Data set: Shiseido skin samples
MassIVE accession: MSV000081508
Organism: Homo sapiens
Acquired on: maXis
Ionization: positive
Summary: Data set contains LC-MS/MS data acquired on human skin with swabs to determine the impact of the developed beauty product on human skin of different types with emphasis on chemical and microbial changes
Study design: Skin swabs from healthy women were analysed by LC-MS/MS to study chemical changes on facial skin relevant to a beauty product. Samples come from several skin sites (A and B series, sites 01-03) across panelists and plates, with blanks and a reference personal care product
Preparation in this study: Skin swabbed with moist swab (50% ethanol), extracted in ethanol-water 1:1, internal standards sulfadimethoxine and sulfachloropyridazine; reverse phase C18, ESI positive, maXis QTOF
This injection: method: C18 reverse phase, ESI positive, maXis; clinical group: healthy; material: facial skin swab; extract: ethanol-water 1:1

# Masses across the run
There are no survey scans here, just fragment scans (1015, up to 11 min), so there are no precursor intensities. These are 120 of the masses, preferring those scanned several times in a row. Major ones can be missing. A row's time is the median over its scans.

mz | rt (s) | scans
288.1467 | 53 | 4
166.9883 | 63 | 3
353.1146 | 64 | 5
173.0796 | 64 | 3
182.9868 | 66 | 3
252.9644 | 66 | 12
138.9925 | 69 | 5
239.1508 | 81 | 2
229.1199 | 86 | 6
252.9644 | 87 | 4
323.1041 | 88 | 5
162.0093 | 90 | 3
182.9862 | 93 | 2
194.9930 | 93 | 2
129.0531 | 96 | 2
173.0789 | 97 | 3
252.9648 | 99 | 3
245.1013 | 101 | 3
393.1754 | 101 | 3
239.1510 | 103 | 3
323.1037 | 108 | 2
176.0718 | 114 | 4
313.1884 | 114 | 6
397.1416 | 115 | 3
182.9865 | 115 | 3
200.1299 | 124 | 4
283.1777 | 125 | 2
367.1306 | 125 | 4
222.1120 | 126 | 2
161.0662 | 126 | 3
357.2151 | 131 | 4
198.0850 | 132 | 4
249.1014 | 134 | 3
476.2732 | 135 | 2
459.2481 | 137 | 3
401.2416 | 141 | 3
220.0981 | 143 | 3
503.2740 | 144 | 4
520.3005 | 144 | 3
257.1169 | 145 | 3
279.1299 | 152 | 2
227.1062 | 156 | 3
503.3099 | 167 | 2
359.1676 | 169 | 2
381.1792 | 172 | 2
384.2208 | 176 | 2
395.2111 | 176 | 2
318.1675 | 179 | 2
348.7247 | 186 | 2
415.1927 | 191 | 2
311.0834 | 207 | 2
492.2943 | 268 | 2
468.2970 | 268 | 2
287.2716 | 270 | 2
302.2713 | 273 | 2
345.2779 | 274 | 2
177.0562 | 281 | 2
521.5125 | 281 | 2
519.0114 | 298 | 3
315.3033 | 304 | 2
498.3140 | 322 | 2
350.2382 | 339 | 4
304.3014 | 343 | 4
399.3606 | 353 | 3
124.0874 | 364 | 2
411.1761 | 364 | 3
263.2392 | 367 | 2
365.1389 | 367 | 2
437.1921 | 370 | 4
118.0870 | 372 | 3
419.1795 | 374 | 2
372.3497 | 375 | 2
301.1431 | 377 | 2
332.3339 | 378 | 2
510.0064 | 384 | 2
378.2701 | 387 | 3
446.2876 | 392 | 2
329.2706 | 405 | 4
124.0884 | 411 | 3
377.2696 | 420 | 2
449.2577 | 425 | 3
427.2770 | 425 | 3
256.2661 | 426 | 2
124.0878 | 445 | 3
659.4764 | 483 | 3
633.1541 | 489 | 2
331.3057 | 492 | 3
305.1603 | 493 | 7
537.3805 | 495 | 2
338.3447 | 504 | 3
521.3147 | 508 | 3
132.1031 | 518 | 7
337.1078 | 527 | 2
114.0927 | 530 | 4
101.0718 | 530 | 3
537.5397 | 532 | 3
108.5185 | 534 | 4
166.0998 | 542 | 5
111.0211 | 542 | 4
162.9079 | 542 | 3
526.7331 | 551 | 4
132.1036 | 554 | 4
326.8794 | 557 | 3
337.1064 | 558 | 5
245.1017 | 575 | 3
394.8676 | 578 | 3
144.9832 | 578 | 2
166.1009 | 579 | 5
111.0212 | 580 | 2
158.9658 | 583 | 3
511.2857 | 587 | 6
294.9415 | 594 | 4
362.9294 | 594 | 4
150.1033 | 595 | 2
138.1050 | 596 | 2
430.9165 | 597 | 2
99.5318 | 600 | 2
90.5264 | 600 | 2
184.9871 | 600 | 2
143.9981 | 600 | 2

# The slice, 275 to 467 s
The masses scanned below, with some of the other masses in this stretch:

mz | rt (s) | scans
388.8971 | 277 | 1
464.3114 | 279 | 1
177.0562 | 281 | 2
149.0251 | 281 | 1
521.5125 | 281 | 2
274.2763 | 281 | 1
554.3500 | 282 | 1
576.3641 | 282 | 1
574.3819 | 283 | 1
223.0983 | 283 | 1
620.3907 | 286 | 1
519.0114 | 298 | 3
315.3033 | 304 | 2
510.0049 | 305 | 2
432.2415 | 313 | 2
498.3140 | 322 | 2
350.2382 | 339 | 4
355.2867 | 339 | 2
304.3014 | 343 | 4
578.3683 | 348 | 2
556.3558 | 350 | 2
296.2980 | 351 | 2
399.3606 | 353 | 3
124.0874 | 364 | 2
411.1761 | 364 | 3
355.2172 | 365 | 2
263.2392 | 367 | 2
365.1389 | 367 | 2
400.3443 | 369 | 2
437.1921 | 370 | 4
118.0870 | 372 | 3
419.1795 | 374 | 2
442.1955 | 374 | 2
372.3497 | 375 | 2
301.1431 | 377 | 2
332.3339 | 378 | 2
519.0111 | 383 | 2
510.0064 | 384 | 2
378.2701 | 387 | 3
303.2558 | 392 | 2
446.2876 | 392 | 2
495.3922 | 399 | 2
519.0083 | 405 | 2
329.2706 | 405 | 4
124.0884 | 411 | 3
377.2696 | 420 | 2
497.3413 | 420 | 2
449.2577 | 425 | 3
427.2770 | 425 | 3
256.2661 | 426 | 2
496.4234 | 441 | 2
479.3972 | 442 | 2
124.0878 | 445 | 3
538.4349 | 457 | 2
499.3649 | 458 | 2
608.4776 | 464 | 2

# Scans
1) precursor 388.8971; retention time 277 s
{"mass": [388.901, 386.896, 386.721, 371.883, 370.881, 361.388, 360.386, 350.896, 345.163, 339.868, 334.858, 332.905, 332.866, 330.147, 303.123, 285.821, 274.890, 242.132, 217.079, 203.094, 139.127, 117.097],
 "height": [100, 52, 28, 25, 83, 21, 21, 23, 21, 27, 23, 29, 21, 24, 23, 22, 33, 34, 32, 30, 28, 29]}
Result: No formula scored well. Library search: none.

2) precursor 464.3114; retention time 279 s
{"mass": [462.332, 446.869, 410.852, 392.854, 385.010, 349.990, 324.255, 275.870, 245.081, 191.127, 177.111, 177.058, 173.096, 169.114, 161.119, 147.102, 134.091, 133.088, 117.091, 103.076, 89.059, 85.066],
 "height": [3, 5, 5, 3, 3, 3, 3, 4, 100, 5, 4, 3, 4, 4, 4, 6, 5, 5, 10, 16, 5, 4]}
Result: Ranked ion formulas (unconfirmed): C23H47NO6P+ 0.25. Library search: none.

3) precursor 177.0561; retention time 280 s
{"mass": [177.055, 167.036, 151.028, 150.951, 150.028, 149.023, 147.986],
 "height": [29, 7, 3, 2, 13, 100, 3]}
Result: Composition C10H9O3+; not identified further. A better scan would help confirm this.
Ranked candidates for C10H10O4 [M+H-H2O]+:
- Monoethyl phthalate, CCOC(=O)c1ccccc1C(=O)O (32%)
- other (68%)
Peak formulas, by exact mass:
- 177.055 precursor
- 149.023 C8H5O3+ (C2H4 lost)

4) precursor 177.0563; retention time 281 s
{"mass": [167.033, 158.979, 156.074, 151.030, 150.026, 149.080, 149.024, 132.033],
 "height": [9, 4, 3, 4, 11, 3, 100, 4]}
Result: Composition C10H9O3+; not identified further. A better scan would help confirm this.
Ranked candidates for C10H10O4 [M+H-H2O]+:
- Monoethyl phthalate, CCOC(=O)c1ccccc1C(=O)O (32%)
- other (68%)
Peak formulas, by exact mass:
- 149.024 C8H5O3+ (C2H4 lost)

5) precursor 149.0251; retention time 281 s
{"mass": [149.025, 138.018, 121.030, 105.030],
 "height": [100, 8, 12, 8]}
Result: Composition C8H5O3+; not identified further. May be an in-source fragment.

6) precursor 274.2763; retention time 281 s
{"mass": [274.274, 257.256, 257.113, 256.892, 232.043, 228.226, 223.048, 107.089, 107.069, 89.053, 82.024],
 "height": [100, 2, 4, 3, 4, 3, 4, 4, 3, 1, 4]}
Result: Ion formula probably C16H36NO2+. A better scan would help confirm this.

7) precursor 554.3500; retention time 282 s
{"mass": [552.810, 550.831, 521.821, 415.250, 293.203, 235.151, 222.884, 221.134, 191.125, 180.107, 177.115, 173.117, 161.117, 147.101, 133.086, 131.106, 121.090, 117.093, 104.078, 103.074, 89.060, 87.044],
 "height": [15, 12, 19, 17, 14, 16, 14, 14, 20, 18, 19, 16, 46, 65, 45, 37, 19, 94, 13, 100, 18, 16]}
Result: Low-mass fragments fit 117.093 C6H13O2+, 89.060 C4H9O2+, 87.044 C4H7O2+. Ranked ion formulas (unconfirmed): C30H52NO6S+ 0.11. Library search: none.

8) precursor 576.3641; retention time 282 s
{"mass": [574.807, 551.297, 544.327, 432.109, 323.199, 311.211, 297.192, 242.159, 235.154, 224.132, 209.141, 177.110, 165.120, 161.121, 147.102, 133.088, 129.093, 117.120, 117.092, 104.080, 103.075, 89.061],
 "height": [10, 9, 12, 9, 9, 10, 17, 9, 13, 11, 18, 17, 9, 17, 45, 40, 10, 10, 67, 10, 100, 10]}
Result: Likely formula C25H50O13 ([M+NH4]+, ion C25H54NO13+). A better scan would help confirm this.
Ranked candidates:
- COCCOCCOCCOCCOCCOCCOCCOCCOCCOCCOCCOC(C)=O as [M+NH4]+ (19%)
- COCCOCCOCCOCCOCCOCCOCCOCCOCCOCCOCCC(=O)OC as [M+NH4]+ (11%)
- COCCOCCOCCOCCOCCOCCOCCOCCOCCOCCOCCOCCON as [M+H]+ (9%)
- COCCOCCOCCOCCOCCOCCOCCOCCOCCOCCOCCOCC=O as [M+NH4]+ (8%)
- other (53%)
Peak formulas, by exact mass:
- 544.327 C24H50NO12+ (CH4O lost)
- 297.192 C13H29O7+
- 235.154 C11H23O5+
- 177.110 C8H17O4+
- 147.102 C7H15O3+
- 133.088 C6H13O3+
- 117.092 C6H13O2+
- 103.075 C5H11O2+
- 89.061 C4H9O2+

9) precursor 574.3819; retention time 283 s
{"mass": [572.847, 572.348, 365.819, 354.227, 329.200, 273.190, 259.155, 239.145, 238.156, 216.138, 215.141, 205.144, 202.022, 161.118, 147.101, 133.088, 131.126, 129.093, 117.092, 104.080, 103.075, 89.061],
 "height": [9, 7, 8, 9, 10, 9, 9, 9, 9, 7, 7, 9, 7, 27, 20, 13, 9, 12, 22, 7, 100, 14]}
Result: Low-mass fragments fit 89.061 C4H9O2+. No formula scored well. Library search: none.

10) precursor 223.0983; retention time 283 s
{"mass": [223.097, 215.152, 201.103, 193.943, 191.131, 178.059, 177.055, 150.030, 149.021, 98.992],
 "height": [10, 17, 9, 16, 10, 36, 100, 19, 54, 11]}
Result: Composition C12H15O4+; not identified further. A better scan would help confirm this.

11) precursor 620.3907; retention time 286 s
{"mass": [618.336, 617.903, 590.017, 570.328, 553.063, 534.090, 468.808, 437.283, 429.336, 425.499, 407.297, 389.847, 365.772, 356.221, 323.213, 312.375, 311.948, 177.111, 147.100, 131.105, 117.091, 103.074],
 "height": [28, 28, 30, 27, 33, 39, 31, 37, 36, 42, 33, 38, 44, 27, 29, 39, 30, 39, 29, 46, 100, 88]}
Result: Ranked ion formulas (unconfirmed): C31H59NO9P+ 0.09. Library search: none.

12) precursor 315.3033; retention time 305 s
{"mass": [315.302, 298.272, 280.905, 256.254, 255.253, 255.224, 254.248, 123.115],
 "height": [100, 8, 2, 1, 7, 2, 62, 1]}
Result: Ion formula probably C18H39N2O2+. A better scan would help confirm this.
Peak formulas, by exact mass:
- 315.302 precursor
- 298.272 C18H36NO2+ (NH3 lost)
- 254.248 C16H32NO+ (C2H7NO lost)

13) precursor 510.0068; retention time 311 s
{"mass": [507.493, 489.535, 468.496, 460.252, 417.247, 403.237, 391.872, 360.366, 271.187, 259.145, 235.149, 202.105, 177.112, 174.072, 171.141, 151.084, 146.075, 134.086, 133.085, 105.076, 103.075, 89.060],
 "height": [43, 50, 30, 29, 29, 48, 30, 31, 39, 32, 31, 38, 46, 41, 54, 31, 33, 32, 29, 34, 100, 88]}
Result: Low-mass fragments fit 89.060 C4H9O2+. No formula scored well. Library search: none.

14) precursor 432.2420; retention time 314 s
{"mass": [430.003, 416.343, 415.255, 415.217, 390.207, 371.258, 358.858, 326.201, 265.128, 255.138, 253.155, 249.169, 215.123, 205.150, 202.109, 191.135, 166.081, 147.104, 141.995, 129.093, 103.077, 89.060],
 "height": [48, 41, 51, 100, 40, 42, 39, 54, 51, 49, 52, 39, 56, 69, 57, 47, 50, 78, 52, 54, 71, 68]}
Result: Ion formula probably C24H34NO6+. A better scan would help confirm this. Much of the strong signal is not assigned to this ion.

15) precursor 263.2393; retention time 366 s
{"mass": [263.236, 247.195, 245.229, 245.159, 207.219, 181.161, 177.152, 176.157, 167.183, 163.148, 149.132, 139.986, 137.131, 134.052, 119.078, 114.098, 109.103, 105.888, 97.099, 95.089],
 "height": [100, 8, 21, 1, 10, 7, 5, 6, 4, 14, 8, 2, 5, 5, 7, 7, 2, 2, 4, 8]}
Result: Neutral losses: H2O to 245.229. Low-mass fragments fit 109.103 C8H13+. No formula scored well. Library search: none.

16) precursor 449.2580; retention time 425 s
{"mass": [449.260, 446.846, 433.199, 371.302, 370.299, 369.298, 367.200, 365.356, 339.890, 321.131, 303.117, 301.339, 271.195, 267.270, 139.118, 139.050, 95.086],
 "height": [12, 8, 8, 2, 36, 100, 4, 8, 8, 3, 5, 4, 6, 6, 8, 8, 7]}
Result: Likely 2-[2-(2-tetradecoxyethoxy)ethoxy]ethyl hydrogen sulfate, CCCCCCCCCCCCCCOCCOCCOCCOS(=O)(=O)O or a close isomer (C20H42O7S, [M+Na]+). A better scan would help confirm this.
Peak formulas, by exact mass:
- 449.260 precursor
- 369.298 C20H42NaO4+ (SO3 lost)
- 267.270 C18H35O+
- 95.086 C7H11+

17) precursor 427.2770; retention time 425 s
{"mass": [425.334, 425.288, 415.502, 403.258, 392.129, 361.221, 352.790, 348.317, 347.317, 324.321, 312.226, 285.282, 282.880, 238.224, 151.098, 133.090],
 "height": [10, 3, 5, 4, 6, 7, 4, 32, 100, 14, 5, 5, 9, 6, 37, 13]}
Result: Comes out with scan 16, and together they fit one molecule, C20H42O7S, as [M+Na]+ there and [M+H]+ here. [M+H]+ of C20H42O7S; a weak lead is 2-[2-(2-tetradecoxyethoxy)ethoxy]ethyl hydrogen sulfate, CCCCCCCCCCCCCCOCCOCCOCCOS(=O)(=O)O or something close to it. This ion alone may not settle the call.
Peak formulas, by exact mass:
- 347.317 C20H43O4+ (SO3 lost)
- 285.282 C18H37O2+
- 151.098 C6H15O4+

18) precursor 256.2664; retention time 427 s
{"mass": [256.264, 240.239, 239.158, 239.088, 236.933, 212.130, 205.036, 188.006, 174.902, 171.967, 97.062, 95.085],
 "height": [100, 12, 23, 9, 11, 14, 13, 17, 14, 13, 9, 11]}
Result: Ion formula probably C16H34NO+. A better scan would help confirm this.

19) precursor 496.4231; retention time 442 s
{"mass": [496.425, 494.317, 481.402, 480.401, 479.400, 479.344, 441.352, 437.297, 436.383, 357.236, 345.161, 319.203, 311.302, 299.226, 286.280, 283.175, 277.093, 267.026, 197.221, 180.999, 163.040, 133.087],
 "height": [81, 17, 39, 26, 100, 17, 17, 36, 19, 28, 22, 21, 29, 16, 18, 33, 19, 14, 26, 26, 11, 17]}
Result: Composition C26H58NO7+; not identified further. A better scan would help confirm this.

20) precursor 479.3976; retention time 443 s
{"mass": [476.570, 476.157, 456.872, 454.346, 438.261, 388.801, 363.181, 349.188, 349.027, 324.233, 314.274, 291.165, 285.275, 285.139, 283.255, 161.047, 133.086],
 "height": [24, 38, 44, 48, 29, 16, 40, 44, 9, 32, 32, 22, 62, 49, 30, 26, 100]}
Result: Ion formula probably C26H55O7+. A better scan would help confirm this. Much of the strong signal is not assigned to this ion.

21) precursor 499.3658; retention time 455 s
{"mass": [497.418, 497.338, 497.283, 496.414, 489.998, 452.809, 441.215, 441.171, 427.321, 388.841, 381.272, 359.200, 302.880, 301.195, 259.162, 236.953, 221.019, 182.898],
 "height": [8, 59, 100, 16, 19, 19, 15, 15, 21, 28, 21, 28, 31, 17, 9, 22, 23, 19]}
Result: Ion formula probably C26H52NaO7+. This ion alone may not settle the call.

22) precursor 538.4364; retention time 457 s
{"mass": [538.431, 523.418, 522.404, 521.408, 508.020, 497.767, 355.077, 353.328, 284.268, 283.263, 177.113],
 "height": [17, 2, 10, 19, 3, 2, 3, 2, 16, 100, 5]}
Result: [M+NH4]+ of C28H56O8; a weak lead is CCCCCCCCCCCCCCCC(=O)OCCOCCOCCOCCOCCOCCO or something close to it. Likely class: Fatty Acyls.
Peak formulas, by exact mass:
- 538.431 precursor
- 522.404 C27H56NO8+ (CH4 lost)
- 521.408 C28H57O8+ (NH3 lost)
- 283.263 C18H35O2+

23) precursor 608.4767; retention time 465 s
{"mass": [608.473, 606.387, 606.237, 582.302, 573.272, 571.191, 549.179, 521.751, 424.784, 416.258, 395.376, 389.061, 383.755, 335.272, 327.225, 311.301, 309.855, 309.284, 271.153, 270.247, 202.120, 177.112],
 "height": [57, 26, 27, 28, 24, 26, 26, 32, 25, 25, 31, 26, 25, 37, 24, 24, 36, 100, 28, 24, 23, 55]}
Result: Ion formula probably C32H66NO9+. A better scan would help confirm this. Much of the strong signal is not assigned to this ion.

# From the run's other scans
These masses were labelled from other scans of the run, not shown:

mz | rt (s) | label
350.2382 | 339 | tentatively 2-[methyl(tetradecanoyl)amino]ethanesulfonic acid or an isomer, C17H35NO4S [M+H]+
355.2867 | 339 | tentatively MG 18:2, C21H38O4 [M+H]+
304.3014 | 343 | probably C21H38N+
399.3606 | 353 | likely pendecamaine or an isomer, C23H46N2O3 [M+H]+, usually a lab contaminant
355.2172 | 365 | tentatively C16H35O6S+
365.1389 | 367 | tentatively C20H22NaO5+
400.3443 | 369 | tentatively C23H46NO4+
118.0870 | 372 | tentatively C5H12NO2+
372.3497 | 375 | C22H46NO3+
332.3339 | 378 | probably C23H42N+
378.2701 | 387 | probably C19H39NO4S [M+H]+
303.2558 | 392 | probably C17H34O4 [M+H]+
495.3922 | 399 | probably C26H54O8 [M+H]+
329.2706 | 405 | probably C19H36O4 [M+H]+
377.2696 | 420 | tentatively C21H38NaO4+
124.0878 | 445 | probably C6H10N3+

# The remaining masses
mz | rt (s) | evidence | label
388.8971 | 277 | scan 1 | unassigned
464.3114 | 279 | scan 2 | unassigned
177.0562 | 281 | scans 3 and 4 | probably C10H9O3+
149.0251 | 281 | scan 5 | probably C8H5O3+
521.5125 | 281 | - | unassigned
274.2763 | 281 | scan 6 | tentatively C16H36NO2+
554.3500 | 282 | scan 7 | unassigned
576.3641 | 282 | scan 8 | probably C25H50O13 [M+NH4]+
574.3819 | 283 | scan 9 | unassigned
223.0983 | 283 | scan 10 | probably C12H15O4+
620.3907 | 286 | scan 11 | unassigned
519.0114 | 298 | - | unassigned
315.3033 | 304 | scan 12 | tentatively C18H39N2O2+
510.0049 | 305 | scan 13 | unassigned
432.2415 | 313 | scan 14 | tentatively C24H34NO6+ (the spectrum may be mixed)
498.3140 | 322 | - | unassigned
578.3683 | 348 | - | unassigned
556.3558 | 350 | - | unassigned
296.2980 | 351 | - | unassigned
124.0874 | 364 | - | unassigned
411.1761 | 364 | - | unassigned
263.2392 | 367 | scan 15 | unassigned
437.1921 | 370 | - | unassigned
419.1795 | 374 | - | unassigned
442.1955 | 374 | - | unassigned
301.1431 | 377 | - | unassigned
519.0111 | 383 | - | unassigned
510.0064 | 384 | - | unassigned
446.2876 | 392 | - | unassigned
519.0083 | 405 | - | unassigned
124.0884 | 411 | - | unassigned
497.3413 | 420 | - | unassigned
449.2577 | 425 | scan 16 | likely 2-[2-(2-tetradecoxyethoxy)ethoxy]ethyl hydrogen sulfate or an isomer, C20H42O7S [M+Na]+, usually a lab contaminant
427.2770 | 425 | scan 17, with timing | probably [M+H]+ of the molecule that gives 449.2577 (C20H42O7S), usually a lab contaminant
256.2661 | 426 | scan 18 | tentatively C16H34NO+
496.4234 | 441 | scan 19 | probably C26H58NO7+
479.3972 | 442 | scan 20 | tentatively C26H55O7+ (the spectrum may be mixed)
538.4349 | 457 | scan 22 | tentatively CCCCCCCCCCCCCCCC(=O)OCCOCCOCCOCCOCCOCCO or an isomer, C28H56O8 [M+NH4]+, usually a lab contaminant
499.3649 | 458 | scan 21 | tentatively C26H52NaO7+
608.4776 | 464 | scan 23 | tentatively C32H66NO9+ (the spectrum may be mixed)

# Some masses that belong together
- At 425 s, 2 masses probably come from one molecule, likely 2-[2-(2-tetradecoxyethoxy)ethoxy]ethyl hydrogen sulfate or an isomer (C20H42O7S), usually a lab contaminant: 449.2577 [M+Na]+ and 427.2770 [M+H]+.